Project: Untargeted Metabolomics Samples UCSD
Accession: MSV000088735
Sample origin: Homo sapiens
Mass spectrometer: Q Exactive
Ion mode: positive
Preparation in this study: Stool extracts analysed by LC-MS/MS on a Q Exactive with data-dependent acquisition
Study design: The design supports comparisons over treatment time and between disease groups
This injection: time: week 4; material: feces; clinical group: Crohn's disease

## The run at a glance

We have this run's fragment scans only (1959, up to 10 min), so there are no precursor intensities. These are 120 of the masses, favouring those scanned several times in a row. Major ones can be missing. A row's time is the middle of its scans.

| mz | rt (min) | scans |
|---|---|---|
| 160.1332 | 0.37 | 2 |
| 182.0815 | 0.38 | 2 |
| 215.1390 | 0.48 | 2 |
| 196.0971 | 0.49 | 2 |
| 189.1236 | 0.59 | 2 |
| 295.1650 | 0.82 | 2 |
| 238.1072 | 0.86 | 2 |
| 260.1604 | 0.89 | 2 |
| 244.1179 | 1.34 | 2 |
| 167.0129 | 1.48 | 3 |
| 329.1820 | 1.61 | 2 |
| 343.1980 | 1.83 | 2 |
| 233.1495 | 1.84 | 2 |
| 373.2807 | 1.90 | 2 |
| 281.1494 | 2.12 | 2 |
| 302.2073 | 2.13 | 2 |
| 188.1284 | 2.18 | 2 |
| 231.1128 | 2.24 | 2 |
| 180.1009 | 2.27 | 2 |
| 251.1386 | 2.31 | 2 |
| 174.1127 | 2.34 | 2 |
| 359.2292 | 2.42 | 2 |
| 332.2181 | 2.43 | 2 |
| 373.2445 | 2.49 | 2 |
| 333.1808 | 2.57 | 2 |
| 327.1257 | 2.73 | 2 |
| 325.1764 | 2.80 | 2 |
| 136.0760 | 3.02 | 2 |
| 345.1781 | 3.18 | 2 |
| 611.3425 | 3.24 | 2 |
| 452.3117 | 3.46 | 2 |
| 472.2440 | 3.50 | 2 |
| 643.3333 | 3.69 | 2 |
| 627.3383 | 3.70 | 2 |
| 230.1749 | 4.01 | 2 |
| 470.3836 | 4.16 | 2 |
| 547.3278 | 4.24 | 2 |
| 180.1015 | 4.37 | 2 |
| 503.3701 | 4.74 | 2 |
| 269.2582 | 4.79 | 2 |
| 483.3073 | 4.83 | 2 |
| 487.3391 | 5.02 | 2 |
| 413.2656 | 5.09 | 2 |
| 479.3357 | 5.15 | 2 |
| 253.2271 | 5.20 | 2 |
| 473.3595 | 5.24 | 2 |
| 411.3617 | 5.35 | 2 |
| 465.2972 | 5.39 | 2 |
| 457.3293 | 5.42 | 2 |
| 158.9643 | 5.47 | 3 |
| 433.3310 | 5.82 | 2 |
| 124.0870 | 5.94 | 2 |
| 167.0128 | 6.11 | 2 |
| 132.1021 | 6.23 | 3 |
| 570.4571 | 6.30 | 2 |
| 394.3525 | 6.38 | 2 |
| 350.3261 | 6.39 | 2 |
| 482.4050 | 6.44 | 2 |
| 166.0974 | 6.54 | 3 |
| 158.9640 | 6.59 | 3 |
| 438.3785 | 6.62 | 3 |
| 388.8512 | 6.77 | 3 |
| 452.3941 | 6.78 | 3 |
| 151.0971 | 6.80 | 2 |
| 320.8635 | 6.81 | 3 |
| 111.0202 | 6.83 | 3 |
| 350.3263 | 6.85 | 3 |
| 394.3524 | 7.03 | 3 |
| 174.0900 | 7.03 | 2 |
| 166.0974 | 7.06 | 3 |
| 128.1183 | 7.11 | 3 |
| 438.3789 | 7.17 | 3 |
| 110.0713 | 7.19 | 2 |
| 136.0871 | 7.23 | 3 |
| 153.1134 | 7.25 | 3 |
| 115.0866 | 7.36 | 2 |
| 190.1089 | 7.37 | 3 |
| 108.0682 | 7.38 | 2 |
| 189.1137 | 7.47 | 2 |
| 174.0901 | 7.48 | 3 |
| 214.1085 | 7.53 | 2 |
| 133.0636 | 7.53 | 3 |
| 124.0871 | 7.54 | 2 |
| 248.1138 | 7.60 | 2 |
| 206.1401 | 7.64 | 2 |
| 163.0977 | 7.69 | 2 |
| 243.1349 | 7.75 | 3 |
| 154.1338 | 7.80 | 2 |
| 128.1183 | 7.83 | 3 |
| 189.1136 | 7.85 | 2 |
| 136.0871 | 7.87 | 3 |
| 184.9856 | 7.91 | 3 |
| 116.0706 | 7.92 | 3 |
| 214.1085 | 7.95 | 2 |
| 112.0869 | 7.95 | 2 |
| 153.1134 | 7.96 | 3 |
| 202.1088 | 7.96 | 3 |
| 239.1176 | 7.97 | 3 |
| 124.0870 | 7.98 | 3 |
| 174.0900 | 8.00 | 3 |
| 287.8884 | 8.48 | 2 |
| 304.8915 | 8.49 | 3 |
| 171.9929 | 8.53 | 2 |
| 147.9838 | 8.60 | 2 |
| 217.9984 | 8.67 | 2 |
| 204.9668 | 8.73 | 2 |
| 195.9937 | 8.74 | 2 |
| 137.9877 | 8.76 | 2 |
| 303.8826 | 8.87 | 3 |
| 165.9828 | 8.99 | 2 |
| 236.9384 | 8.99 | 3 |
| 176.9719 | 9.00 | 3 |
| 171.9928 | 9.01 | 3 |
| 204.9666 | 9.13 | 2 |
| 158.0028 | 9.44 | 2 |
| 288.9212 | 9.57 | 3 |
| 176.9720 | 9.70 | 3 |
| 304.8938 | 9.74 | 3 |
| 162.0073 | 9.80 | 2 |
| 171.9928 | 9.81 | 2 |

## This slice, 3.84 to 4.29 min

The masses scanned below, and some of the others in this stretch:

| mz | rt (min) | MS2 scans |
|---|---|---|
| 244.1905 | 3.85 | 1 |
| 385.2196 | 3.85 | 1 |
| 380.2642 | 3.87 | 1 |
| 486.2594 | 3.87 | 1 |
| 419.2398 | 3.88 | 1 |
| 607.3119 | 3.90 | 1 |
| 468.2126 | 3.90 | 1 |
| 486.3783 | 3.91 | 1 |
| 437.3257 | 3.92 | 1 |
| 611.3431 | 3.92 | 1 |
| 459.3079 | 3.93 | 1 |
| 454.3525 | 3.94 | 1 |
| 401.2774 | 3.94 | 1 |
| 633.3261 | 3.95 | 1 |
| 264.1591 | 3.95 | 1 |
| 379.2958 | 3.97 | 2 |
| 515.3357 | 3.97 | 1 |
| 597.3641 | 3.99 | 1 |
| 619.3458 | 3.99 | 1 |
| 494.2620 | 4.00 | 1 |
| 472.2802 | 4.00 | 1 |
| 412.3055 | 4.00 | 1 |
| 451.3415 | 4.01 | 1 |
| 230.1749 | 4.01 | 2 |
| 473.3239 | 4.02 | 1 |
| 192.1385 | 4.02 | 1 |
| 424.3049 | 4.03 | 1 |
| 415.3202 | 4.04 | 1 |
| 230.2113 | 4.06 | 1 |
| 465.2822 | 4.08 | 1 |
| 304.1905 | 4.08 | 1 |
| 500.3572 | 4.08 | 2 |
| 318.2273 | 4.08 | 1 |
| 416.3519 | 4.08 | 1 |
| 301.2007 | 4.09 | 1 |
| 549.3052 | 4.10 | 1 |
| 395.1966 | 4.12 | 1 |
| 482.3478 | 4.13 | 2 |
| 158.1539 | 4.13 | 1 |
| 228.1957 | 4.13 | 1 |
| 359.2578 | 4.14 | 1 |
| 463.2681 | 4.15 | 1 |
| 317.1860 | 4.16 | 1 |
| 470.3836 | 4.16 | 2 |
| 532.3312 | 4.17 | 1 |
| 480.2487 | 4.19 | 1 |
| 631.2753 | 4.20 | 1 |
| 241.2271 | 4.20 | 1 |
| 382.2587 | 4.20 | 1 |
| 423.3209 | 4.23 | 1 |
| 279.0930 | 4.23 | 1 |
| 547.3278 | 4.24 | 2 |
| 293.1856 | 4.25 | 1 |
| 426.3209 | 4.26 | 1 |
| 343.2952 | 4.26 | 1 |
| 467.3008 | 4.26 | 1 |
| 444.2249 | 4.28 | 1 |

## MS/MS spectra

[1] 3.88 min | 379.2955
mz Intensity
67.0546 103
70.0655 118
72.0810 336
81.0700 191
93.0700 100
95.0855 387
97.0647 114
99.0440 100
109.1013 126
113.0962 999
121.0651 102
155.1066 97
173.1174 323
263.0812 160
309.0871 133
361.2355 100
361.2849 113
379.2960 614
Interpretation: Ion formula probably C22H39N2O3+.
Assigned peaks: m/z 379.2960 precursor; m/z 361.2849 C22H37N2O2+ loss of H2O; m/z 173.1174 C9H17O3+; m/z 155.1066 C9H15O2+; m/z 121.0651 C8H9O+; m/z 113.0962 C7H13O+; m/z 109.1013 C8H13+; m/z 99.0440 C5H7O2+; m/z 97.0647 C6H9O+; m/z 95.0855 C7H11+; m/z 93.0700 C7H9+; m/z 81.0700 C6H9+; m/z 72.0810 C4H10N+; m/z 70.0655 C4H8N+; m/z 67.0546 C5H7+

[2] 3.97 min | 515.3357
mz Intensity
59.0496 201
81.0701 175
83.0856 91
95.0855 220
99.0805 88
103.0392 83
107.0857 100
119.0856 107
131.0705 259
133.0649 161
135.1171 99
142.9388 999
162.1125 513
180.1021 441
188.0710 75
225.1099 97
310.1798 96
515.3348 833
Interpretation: By mass alone: 162.1125 C7H16NO3+, 135.1171 C10H15+, 131.0705 C6H11O3+, 119.0856 C9H11+, 107.0857 C8H11+, 103.0392 C4H7O3+, 99.0805 C6H11O+, 95.0855 C7H11+, 83.0856 C6H11+, 81.0701 C6H9+, 59.0496 C3H7O+. No formula scored well. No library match.

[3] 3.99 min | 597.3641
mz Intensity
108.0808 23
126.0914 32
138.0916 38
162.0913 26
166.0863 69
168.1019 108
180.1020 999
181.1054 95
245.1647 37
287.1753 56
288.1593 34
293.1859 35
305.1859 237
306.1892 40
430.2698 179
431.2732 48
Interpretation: [M+H]+ of C33H48N4O6; best candidate, uncertain: Stercobilinogen, CCC1C(=O)NC(Cc2[nH]c(Cc3[nH]c(CC4NC(=O)C(C)C4CC)c(C)c3CCC(=O)O)c(CCC(=O)O)c2C)C1C.
Ranked candidates for C33H48N4O6 [M+H]+: 60% Stercobilinogen, CCC1C(=O)NC(Cc2[nH]c(Cc3[nH]c(CC4NC(=O)C(C)C4CC)c(C)c3CCC(=O)O)c(CCC(=O)O)c2C)C1C; 40% none of these
Assigned peaks: m/z 430.2698 C24H36N3O4+; m/z 305.1859 C17H25N2O3+; m/z 287.1753 C17H23N2O2+; m/z 180.1020 C10H14NO2+; m/z 168.1019 C9H14NO2+; m/z 166.0863 C9H12NO2+

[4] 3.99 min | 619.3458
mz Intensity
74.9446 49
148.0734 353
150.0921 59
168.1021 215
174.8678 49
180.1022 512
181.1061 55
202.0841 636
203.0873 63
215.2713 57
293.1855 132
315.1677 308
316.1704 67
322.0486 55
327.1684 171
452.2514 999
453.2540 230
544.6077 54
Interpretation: Elutes with scan 3, and together they fit one molecule, C33H48N4O6, as [M+H]+ there and [M+Na]+ here. [M+Na]+ of C33H48N4O6; best candidate, uncertain: Stercobilinogen, CCC1C(=O)NC(Cc2[nH]c(Cc3[nH]c(CC4NC(=O)C(C)C4CC)c(C)c3CCC(=O)O)c(CCC(=O)O)c2C)C1C. Likely class: Tetrapyrroles and derivatives.
Ranked candidates for C33H48N4O6 [M+Na]+: 70% Stercobilinogen, CCC1C(=O)NC(Cc2[nH]c(Cc3[nH]c(CC4NC(=O)C(C)C4CC)c(C)c3CCC(=O)O)c(CCC(=O)O)c2C)C1C; 30% none of these
Assigned peaks: m/z 452.2514 C24H35N3NaO4+; m/z 327.1684 C17H24N2NaO3+; m/z 315.1677 C16H24N2NaO3+; m/z 293.1855 C16H25N2O3+; m/z 202.0841 C10H13NNaO2+; m/z 180.1022 C10H14NO2+; m/z 168.1021 C9H14NO2+; m/z 150.0921 C9H12NO+; m/z 148.0734 C7H11NNaO+

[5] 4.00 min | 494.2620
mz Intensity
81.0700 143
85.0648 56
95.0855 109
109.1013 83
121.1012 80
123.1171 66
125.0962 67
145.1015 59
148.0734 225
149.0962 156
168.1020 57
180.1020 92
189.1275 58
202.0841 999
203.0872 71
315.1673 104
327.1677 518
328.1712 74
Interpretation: By mass alone: 149.0962 C10H13O+, 145.1015 C11H13+, 125.0962 C8H13O+, 123.1171 C9H15+, 121.1012 C9H13+, 109.1013 C8H13+, 95.0855 C7H11+, 85.0648 C5H9O+, 81.0700 C6H9+. Candidate ion formulas, none certain: C26H37N3NaO5+ 0.09. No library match.

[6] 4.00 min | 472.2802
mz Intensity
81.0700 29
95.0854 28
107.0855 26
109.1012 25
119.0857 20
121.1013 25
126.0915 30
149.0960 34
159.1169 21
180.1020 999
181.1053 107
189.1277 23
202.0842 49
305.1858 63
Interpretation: Candidate ion formulas, none certain: C26H38N3O5+ 0.52. Top candidate: [M+H]+ of C26H37N3O5. Assuming C26H38N3O5+: fragments: 305.1858 C17H25N2O3+, 180.1020 C10H14NO2+. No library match.

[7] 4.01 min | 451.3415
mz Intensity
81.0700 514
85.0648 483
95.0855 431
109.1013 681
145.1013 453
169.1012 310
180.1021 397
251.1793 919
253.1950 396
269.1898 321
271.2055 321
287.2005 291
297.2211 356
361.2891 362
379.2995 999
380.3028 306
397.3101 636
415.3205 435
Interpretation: Ion C27H47O5+, likely [M+H]+ of C27H46O5; structure open. Likely class: Steroids and steroid derivatives.
Assigned peaks: m/z 415.3205 C27H43O3+ loss of 2 H2O; m/z 397.3101 C27H41O2+ loss of 3 H2O; m/z 379.2995 C27H39O+; m/z 361.2891 C27H37+; m/z 169.1012 C13H13+; m/z 145.1013 C11H13+; m/z 109.1013 C8H13+; m/z 95.0855 C7H11+; m/z 85.0648 C5H9O+; m/z 81.0700 C6H9+

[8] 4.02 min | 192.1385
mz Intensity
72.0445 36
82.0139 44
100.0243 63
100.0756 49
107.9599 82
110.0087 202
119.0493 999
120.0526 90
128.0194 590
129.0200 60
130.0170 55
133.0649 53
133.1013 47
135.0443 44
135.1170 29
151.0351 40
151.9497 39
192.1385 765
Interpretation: Ion formula C12H18NO+; adduct and structure open. Likely class: Benzene and substituted derivatives.
Assigned peaks: m/z 192.1385 precursor; m/z 133.1013 C10H13+ loss of C2H5NO; m/z 133.0649 C9H9O+ loss of C3H9N; m/z 119.0493 C8H7O+ loss of C4H11N; m/z 100.0756 C5H10NO+ loss of C7H8

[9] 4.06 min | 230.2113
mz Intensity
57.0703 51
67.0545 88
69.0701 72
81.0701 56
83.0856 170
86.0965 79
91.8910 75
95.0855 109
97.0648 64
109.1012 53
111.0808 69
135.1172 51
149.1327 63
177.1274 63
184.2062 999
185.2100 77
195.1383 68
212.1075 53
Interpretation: Ion C13H28NO2+, likely [M+H]+ of C13H27NO2; structure open. Likely class: Carboxylic acids and derivatives.
Ranked candidates for C13H27NO2 [M+H]+: 26% 2-amino-tridecanoic acid, CCCCCCCCCCCC(N)C(=O)O; 3% CCCCCCCNC(C(=O)O)C(C)CC; 71% none of these
Assigned peaks: m/z 184.2062 C12H26N+ loss of CH2O2; m/z 149.1327 C11H17+; m/z 135.1172 C10H15+; m/z 111.0808 C7H11O+; m/z 109.1012 C8H13+; m/z 97.0648 C6H9O+; m/z 95.0855 C7H11+; m/z 86.0965 C5H12N+; m/z 83.0856 C6H11+; m/z 81.0701 C6H9+; m/z 69.0701 C5H9+; m/z 67.0545 C5H7+; m/z 57.0703 C4H9+

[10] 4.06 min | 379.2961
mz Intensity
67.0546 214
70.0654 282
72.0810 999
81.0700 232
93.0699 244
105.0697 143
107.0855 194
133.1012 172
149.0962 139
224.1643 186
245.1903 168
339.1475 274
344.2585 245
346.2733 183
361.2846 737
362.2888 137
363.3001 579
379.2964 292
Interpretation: Ion formula probably C22H39N2O3+.
Assigned peaks: m/z 379.2964 precursor; m/z 361.2846 C22H37N2O2+ loss of H2O; m/z 344.2585 C22H34NO2+ loss of H2O + NH3; m/z 245.1903 C17H25O+; m/z 224.1643 C13H22NO2+; m/z 149.0962 C10H13O+; m/z 133.1012 C10H13+; m/z 107.0855 C8H11+; m/z 105.0697 C8H9+; m/z 93.0699 C7H9+; m/z 81.0700 C6H9+; m/z 72.0810 C4H10N+; m/z 70.0654 C4H8N+; m/z 67.0546 C5H7+

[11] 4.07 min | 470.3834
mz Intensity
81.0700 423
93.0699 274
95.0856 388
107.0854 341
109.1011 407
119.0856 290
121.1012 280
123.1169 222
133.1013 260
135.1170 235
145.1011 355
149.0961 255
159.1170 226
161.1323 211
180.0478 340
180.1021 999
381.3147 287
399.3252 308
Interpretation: Ion formula C27H52NO5+; adduct and structure open. Likely class: Steroids and steroid derivatives. This scan alone may not settle the call.
Assigned peaks: m/z 399.3252 C27H43O2+; m/z 381.3147 C27H41O+; m/z 180.1021 C10H14NO2+; m/z 161.1323 C12H17+; m/z 159.1170 C12H15+; m/z 149.0961 C10H13O+; m/z 145.1011 C11H13+; m/z 135.1170 C10H15+; m/z 133.1013 C10H13+; m/z 123.1169 C9H15+; m/z 121.1012 C9H13+; m/z 119.0856 C9H11+; m/z 109.1011 C8H13+; m/z 107.0854 C8H11+; m/z 95.0856 C7H11+; m/z 93.0699 C7H9+; m/z 81.0700 C6H9+

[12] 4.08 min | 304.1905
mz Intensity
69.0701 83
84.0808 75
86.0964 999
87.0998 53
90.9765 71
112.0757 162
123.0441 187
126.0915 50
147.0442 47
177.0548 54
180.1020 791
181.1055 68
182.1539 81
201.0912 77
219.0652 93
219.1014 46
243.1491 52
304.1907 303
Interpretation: Ion formula C18H26NO3+; adduct and structure open.
Assigned peaks: m/z 304.1907 precursor; m/z 219.1014 C13H15O3+ loss of C5H11N; m/z 201.0912 C13H13O2+; m/z 182.1539 C11H20NO+; m/z 180.1020 C10H14NO2+; m/z 177.0548 C10H9O3+; m/z 147.0442 C9H7O2+; m/z 126.0915 C7H12NO+; m/z 123.0441 C7H7O2+; m/z 112.0757 C6H10NO+; m/z 86.0964 C5H12N+; m/z 84.0808 C5H10N+; m/z 69.0701 C5H9+

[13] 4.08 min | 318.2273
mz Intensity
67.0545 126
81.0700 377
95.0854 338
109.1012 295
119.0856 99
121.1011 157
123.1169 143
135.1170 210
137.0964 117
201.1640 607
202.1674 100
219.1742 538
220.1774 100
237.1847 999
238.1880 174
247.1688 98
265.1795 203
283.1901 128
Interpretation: Ion C16H32NO5+, likely [M+NH4]+ of C16H28O5; structure open.
Assigned peaks: m/z 283.1901 C16H27O4+ loss of H2O + NH3; m/z 265.1795 C16H25O3+ loss of 2 H2O + NH3; m/z 247.1688 C16H23O2+; m/z 237.1847 C15H25O2+; m/z 219.1742 C15H23O+; m/z 201.1640 C15H21+; m/z 137.0964 C9H13O+; m/z 135.1170 C10H15+; m/z 123.1169 C9H15+; m/z 121.1011 C9H13+; m/z 119.0856 C9H11+; m/z 109.1012 C8H13+; m/z 95.0854 C7H11+; m/z 81.0700 C6H9+; m/z 67.0545 C5H7+

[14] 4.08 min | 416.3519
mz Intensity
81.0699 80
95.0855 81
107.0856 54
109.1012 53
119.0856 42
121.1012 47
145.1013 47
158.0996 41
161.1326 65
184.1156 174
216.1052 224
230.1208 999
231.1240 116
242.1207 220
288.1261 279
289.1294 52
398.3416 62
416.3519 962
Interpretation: Ion formula C27H46NO2+; adduct and structure open. This scan alone may not settle the call. Much of the strong signal is not assigned to this ion.

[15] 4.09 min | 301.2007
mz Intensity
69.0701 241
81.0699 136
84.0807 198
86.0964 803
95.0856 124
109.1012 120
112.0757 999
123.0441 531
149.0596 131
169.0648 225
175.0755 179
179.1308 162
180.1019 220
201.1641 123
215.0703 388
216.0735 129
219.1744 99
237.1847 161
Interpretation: Neutral losses: CH2O2 + H2O to 237.1847. By mass alone: 112.0757 C6H10NO+, 109.1012 C8H13+, 95.0856 C7H11+, 86.0964 C5H12N+, 84.0807 C5H10N+, 81.0699 C6H9+, 69.0701 C5H9+. Commonly read as 86.0964 (leucine or isoleucine immonium), 84.0807 (lysine or pipecolate immonium), though other structures fit. No formula scored well. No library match.

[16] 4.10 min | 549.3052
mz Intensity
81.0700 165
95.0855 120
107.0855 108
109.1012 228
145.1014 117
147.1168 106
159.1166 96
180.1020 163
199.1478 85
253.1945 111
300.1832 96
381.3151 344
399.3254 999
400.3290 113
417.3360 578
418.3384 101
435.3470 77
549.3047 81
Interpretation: Ion formula probably C30H45O9+.
Ranked candidates for C30H48O11 [M+H-2H2O]+: 21% Cholic acid glucuronide, CC(CCC(=O)O)C1CCC2C3C(O)CC4CC(OC5OC(C(=O)O)C(O)C(O)C5O)CCC4(C)C3CC(O)C12C; 79% none of these
Assigned peaks: m/z 549.3047 precursor; m/z 417.3360 C27H45O3+; m/z 399.3254 C27H43O2+; m/z 381.3151 C27H41O+; m/z 253.1945 C19H25+; m/z 199.1478 C15H19+; m/z 159.1166 C12H15+; m/z 147.1168 C11H15+; m/z 145.1014 C11H13+; m/z 109.1012 C8H13+; m/z 107.0855 C8H11+; m/z 95.0855 C7H11+; m/z 81.0700 C6H9+

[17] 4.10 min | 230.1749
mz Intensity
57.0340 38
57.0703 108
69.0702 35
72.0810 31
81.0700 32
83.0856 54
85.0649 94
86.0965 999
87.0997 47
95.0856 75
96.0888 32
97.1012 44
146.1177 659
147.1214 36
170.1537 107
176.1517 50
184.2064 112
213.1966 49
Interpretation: Ion C12H24NO3+, likely [M+H]+ of C12H23NO3; structure open. Likely class: Carboxylic acids and derivatives.
Assigned peaks: m/z 170.1537 C10H20NO+ loss of C2H4O2; m/z 146.1177 C7H16NO2+ loss of C5H8O; m/z 97.1012 C7H13+; m/z 95.0856 C7H11+; m/z 86.0965 C5H12N+; m/z 85.0649 C5H9O+; m/z 83.0856 C6H11+; m/z 57.0703 C4H9+

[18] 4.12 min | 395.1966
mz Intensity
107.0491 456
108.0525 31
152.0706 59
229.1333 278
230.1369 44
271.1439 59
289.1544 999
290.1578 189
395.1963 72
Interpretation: Ion C23H27N2O4+, likely [M+H]+ of C23H26N2O4; structure open.
Assigned peaks: m/z 395.1963 precursor; m/z 289.1544 C16H21N2O3+; m/z 271.1439 C16H19N2O2+; m/z 229.1333 C14H17N2O+; m/z 152.0706 C8H10NO2+; m/z 107.0491 C7H7O+

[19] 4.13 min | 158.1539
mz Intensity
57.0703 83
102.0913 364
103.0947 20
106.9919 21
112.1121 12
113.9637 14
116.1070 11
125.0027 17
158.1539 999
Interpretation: Ion C9H20NO+, likely [M+H]+ of C9H19NO; structure open.
Assigned peaks: m/z 158.1539 precursor; m/z 102.0913 C5H12NO+ loss of C4H8; m/z 57.0703 C4H9+

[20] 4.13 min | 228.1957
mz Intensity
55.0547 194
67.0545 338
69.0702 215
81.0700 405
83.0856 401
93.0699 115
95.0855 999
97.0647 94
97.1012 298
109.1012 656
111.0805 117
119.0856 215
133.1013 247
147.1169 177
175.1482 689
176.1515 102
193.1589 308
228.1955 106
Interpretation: Ion formula C13H26NO2+; adduct and structure open.
Assigned peaks: m/z 228.1955 precursor; m/z 193.1589 C13H21O+ loss of H2O + NH3; m/z 175.1482 C13H19+ loss of 2 H2O + NH3; m/z 147.1169 C11H15+; m/z 133.1013 C10H13+; m/z 119.0856 C9H11+; m/z 111.0805 C7H11O+; m/z 109.1012 C8H13+; m/z 97.1012 C7H13+; m/z 97.0647 C6H9O+; m/z 95.0855 C7H11+; m/z 93.0699 C7H9+; m/z 83.0856 C6H11+; m/z 81.0700 C6H9+; m/z 69.0702 C5H9+; m/z 67.0545 C5H7+; m/z 55.0547 C4H7+

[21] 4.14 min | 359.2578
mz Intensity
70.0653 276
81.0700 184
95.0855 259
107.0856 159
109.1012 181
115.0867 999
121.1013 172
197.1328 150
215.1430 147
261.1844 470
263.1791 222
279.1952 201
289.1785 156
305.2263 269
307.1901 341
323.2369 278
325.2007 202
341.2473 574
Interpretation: Neutral losses: H2O to 341.2473, 2 H2O to 323.2369, 3 H2O to 305.2263. By mass alone: 121.1013 C9H13+, 115.0867 C5H11N2O+, 109.1012 C8H13+, 107.0856 C8H11+, 95.0855 C7H11+, 81.0700 C6H9+, 70.0653 C4H8N+. Commonly read as 70.0653 (proline immonium), though other structures fit. No formula scored well. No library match.

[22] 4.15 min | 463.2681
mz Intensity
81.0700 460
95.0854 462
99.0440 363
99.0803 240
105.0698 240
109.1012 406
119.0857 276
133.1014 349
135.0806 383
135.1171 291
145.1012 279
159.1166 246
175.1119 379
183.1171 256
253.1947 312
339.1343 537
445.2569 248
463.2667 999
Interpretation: Neutral losses: H2O to 445.2569. By mass alone: 159.1166 C12H15+, 145.1012 C11H13+, 135.1171 C10H15+, 135.0806 C9H11O+, 133.1014 C10H13+, 119.0857 C9H11+, 109.1012 C8H13+, 105.0698 C8H9+, 99.0803 C6H11O+, 99.0440 C5H7O2+, 95.0854 C7H11+, 81.0700 C6H9+. No formula scored well. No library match.

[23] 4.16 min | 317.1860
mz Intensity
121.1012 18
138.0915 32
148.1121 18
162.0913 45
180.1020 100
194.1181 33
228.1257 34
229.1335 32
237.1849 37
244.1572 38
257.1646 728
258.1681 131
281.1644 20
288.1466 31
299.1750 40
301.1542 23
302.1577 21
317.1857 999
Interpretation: Ion C18H25N2O3+, likely [M+H]+ of C18H24N2O3; structure open. Likely class: Tetrapyrroles and derivatives.
Assigned peaks: m/z 317.1857 precursor; m/z 299.1750 C18H23N2O2+ loss of H2O; m/z 257.1646 C16H21N2O+ loss of C2H4O2; m/z 229.1335 C14H17N2O+ loss of C4H8O2; m/z 194.1181 C11H16NO2+; m/z 180.1020 C10H14NO2+; m/z 162.0913 C10H12NO+; m/z 138.0915 C8H12NO+

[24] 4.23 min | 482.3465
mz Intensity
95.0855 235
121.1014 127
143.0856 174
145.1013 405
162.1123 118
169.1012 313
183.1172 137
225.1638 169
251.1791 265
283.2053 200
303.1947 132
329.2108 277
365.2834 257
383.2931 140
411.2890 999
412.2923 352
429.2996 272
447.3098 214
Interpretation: Ion C27H48NO6+, likely [M+NH4]+ of C27H44O6; structure open. Likely class: Steroids and steroid derivatives.
Ranked candidates for C27H44O6 [M+NH4]+: 15% Ecdysone, CC(C(O)CCC(C)(C)O)C1CCC2(O)C3=CC(=O)C4CC(O)C(O)CC4(C)C3CCC12C; 8% Ponasterone A, CC(C)CCC(O)C(C)(O)C1CCC2(O)C3=CC(=O)C4CC(O)C(O)CC4(C)C3CCC12C; 3% CC(=CCCC(C)C1CCC2C3C(O)CC4CC(O)CC(O)C4(C)C3CC(O)C12C)C(=O)O; 74% none of these
Assigned peaks: m/z 447.3098 C27H43O5+ loss of H2O + NH3; m/z 429.2996 C27H41O4+ loss of 2 H2O + NH3; m/z 411.2890 C27H39O3+; m/z 365.2834 C26H37O+; m/z 251.1791 C19H23+; m/z 225.1638 C17H21+; m/z 183.1172 C14H15+; m/z 169.1012 C13H13+; m/z 162.1123 C7H16NO3+; m/z 145.1013 C11H13+; m/z 143.0856 C11H11+; m/z 121.1014 C9H13+; m/z 95.0855 C7H11+

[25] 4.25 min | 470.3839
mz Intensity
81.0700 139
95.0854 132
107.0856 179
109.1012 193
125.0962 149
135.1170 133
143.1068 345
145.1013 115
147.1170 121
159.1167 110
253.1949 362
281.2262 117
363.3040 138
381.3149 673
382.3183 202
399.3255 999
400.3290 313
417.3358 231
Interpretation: [M+NH4]+ of C27H48O5; probably 5beta-cholestane-3alpha,7alpha,12alpha,24,26-pentol, CC(CO)C(O)CCC(C)C1CCC2C3C(O)CC4CC(O)CCC4(C)C3CC(O)C12C or a near isomer. Likely class: Steroids and steroid derivatives.
Ranked candidates for C27H48O5 [M+NH4]+: 7% 5beta-cholestane-3alpha,7alpha,12alpha,24,26-pentol, CC(CO)C(O)CCC(C)C1CCC2C3C(O)CC4CC(O)CCC4(C)C3CC(O)C12C; 3% 5beta-Bufol, CC(CCCC(C)(O)CO)C1CCC2C3C(O)CC4CC(O)CCC4(C)C3CC(O)C12C; 90% none of these
Assigned peaks: m/z 417.3358 C27H45O3+ loss of 2 H2O + NH3; m/z 399.3255 C27H43O2+; m/z 381.3149 C27H41O+; m/z 253.1949 C19H25+; m/z 159.1167 C12H15+; m/z 147.1170 C11H15+; m/z 145.1013 C11H13+; m/z 143.1068 C8H15O2+; m/z 135.1170 C10H15+; m/z 125.0962 C8H13O+; m/z 109.1012 C8H13+; m/z 107.0856 C8H11+; m/z 95.0854 C7H11+; m/z 81.0700 C6H9+

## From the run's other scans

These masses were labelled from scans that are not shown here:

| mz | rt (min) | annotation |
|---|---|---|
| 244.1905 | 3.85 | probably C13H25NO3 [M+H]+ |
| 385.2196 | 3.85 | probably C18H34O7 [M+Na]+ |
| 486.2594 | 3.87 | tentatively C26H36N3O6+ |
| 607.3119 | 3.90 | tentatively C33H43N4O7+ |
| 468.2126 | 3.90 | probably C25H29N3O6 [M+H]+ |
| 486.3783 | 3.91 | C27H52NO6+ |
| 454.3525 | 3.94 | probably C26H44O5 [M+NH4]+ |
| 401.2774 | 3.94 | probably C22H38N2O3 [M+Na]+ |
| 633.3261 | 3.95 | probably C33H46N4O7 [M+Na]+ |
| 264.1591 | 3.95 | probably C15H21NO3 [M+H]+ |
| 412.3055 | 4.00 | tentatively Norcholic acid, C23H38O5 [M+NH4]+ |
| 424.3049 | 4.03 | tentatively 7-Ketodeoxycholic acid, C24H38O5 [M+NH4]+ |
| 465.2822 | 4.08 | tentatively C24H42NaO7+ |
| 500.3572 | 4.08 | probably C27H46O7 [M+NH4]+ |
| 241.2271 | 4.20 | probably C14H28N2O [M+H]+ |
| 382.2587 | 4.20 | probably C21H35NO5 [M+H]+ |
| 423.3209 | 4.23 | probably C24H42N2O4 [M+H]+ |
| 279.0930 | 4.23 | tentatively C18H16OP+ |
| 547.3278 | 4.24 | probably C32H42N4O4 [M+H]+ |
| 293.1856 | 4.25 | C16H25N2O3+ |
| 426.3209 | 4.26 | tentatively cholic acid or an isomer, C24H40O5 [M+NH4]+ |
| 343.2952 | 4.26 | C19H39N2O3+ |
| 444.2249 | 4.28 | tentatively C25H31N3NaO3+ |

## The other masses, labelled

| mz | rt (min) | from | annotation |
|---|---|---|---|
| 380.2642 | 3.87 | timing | probably [M+NH4]+ of the molecule that gives 385.2196 (C18H34O7) |
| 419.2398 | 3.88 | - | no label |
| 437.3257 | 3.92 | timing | probably [M+H]+ of the molecule that gives 454.3525 (C26H44O5) |
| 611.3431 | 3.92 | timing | probably [M+H]+ of the molecule that gives 633.3261 (C33H46N4O7) |
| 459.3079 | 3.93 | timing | probably [M+Na]+ of the molecule that gives 454.3525 (C26H44O5) |
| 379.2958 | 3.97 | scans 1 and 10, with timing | probably [M+H]+ of the molecule that gives 401.2774 (C22H38N2O3) |
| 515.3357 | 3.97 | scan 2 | no label |
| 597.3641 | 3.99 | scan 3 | tentatively Stercobilinogen, C33H48N4O6 [M+H]+ |
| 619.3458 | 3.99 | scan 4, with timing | probably [M+Na]+ of the molecule that gives 597.3641 (tentatively Stercobilinogen) |
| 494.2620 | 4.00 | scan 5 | no label |
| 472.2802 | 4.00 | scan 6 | no label |
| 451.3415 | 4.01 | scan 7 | probably C27H46O5 [M+H]+ |
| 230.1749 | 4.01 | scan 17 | probably C12H23NO3 [M+H]+ |
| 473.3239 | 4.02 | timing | probably [M+Na]+ of the molecule that gives 451.3415 (C27H46O5) |
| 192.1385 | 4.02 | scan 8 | C12H18NO+ |
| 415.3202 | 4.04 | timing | probably [M+H-2H2O]+ of the molecule that gives 451.3415 (C27H46O5) |
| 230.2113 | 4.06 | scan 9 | probably C13H27NO2 [M+H]+ |
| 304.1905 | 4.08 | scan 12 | C18H26NO3+ |
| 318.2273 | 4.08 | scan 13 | probably C16H28O5 [M+NH4]+ |
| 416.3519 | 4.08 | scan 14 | probably C27H46NO2+ (the spectrum may be mixed) |
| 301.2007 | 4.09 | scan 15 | no label |
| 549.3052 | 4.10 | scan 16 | tentatively C30H45O9+ |
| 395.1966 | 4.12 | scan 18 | probably C23H26N2O4 [M+H]+ |
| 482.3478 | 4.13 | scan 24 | probably C27H44O6 [M+NH4]+ |
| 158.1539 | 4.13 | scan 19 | probably C9H19NO [M+H]+ |
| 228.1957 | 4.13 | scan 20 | C13H26NO2+ |
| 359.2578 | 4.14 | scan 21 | no label |
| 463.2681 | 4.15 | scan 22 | no label |
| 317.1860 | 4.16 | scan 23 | probably C18H24N2O3 [M+H]+ |
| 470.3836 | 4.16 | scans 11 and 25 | likely 5beta-cholestane-3alpha,7alpha,12alpha,24,26-pentol or an isomer, C27H48O5 [M+NH4]+ |
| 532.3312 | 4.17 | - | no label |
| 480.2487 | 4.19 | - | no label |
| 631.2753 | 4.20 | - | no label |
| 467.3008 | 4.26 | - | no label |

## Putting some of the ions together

- At 3.85 min, 2 masses probably come from one molecule, C18H34O7: 385.2196 [M+Na]+ and 380.2642 [M+NH4]+.
- At 3.94 min, 3 masses probably come from one molecule, C26H44O5: 454.3525 [M+NH4]+, 437.3257 [M+H]+ and 459.3079 [M+Na]+.
- At 3.94 min, 2 masses probably come from one molecule, C22H38N2O3: 401.2774 [M+Na]+ and 379.2958 [M+H]+.
- At 3.95 min, 2 masses probably come from one molecule, C33H46N4O7: 633.3261 [M+Na]+ and 611.3431 [M+H]+.
- At 3.99 min, 2 masses probably come from one molecule, tentatively Stercobilinogen (C33H48N4O6): 597.3641 [M+H]+ and 619.3458 [M+Na]+.
- At 4.01 min, 3 masses probably come from one molecule, C27H46O5: 451.3415 [M+H]+, 473.3239 [M+Na]+ and 415.3202 [M+H-2H2O]+.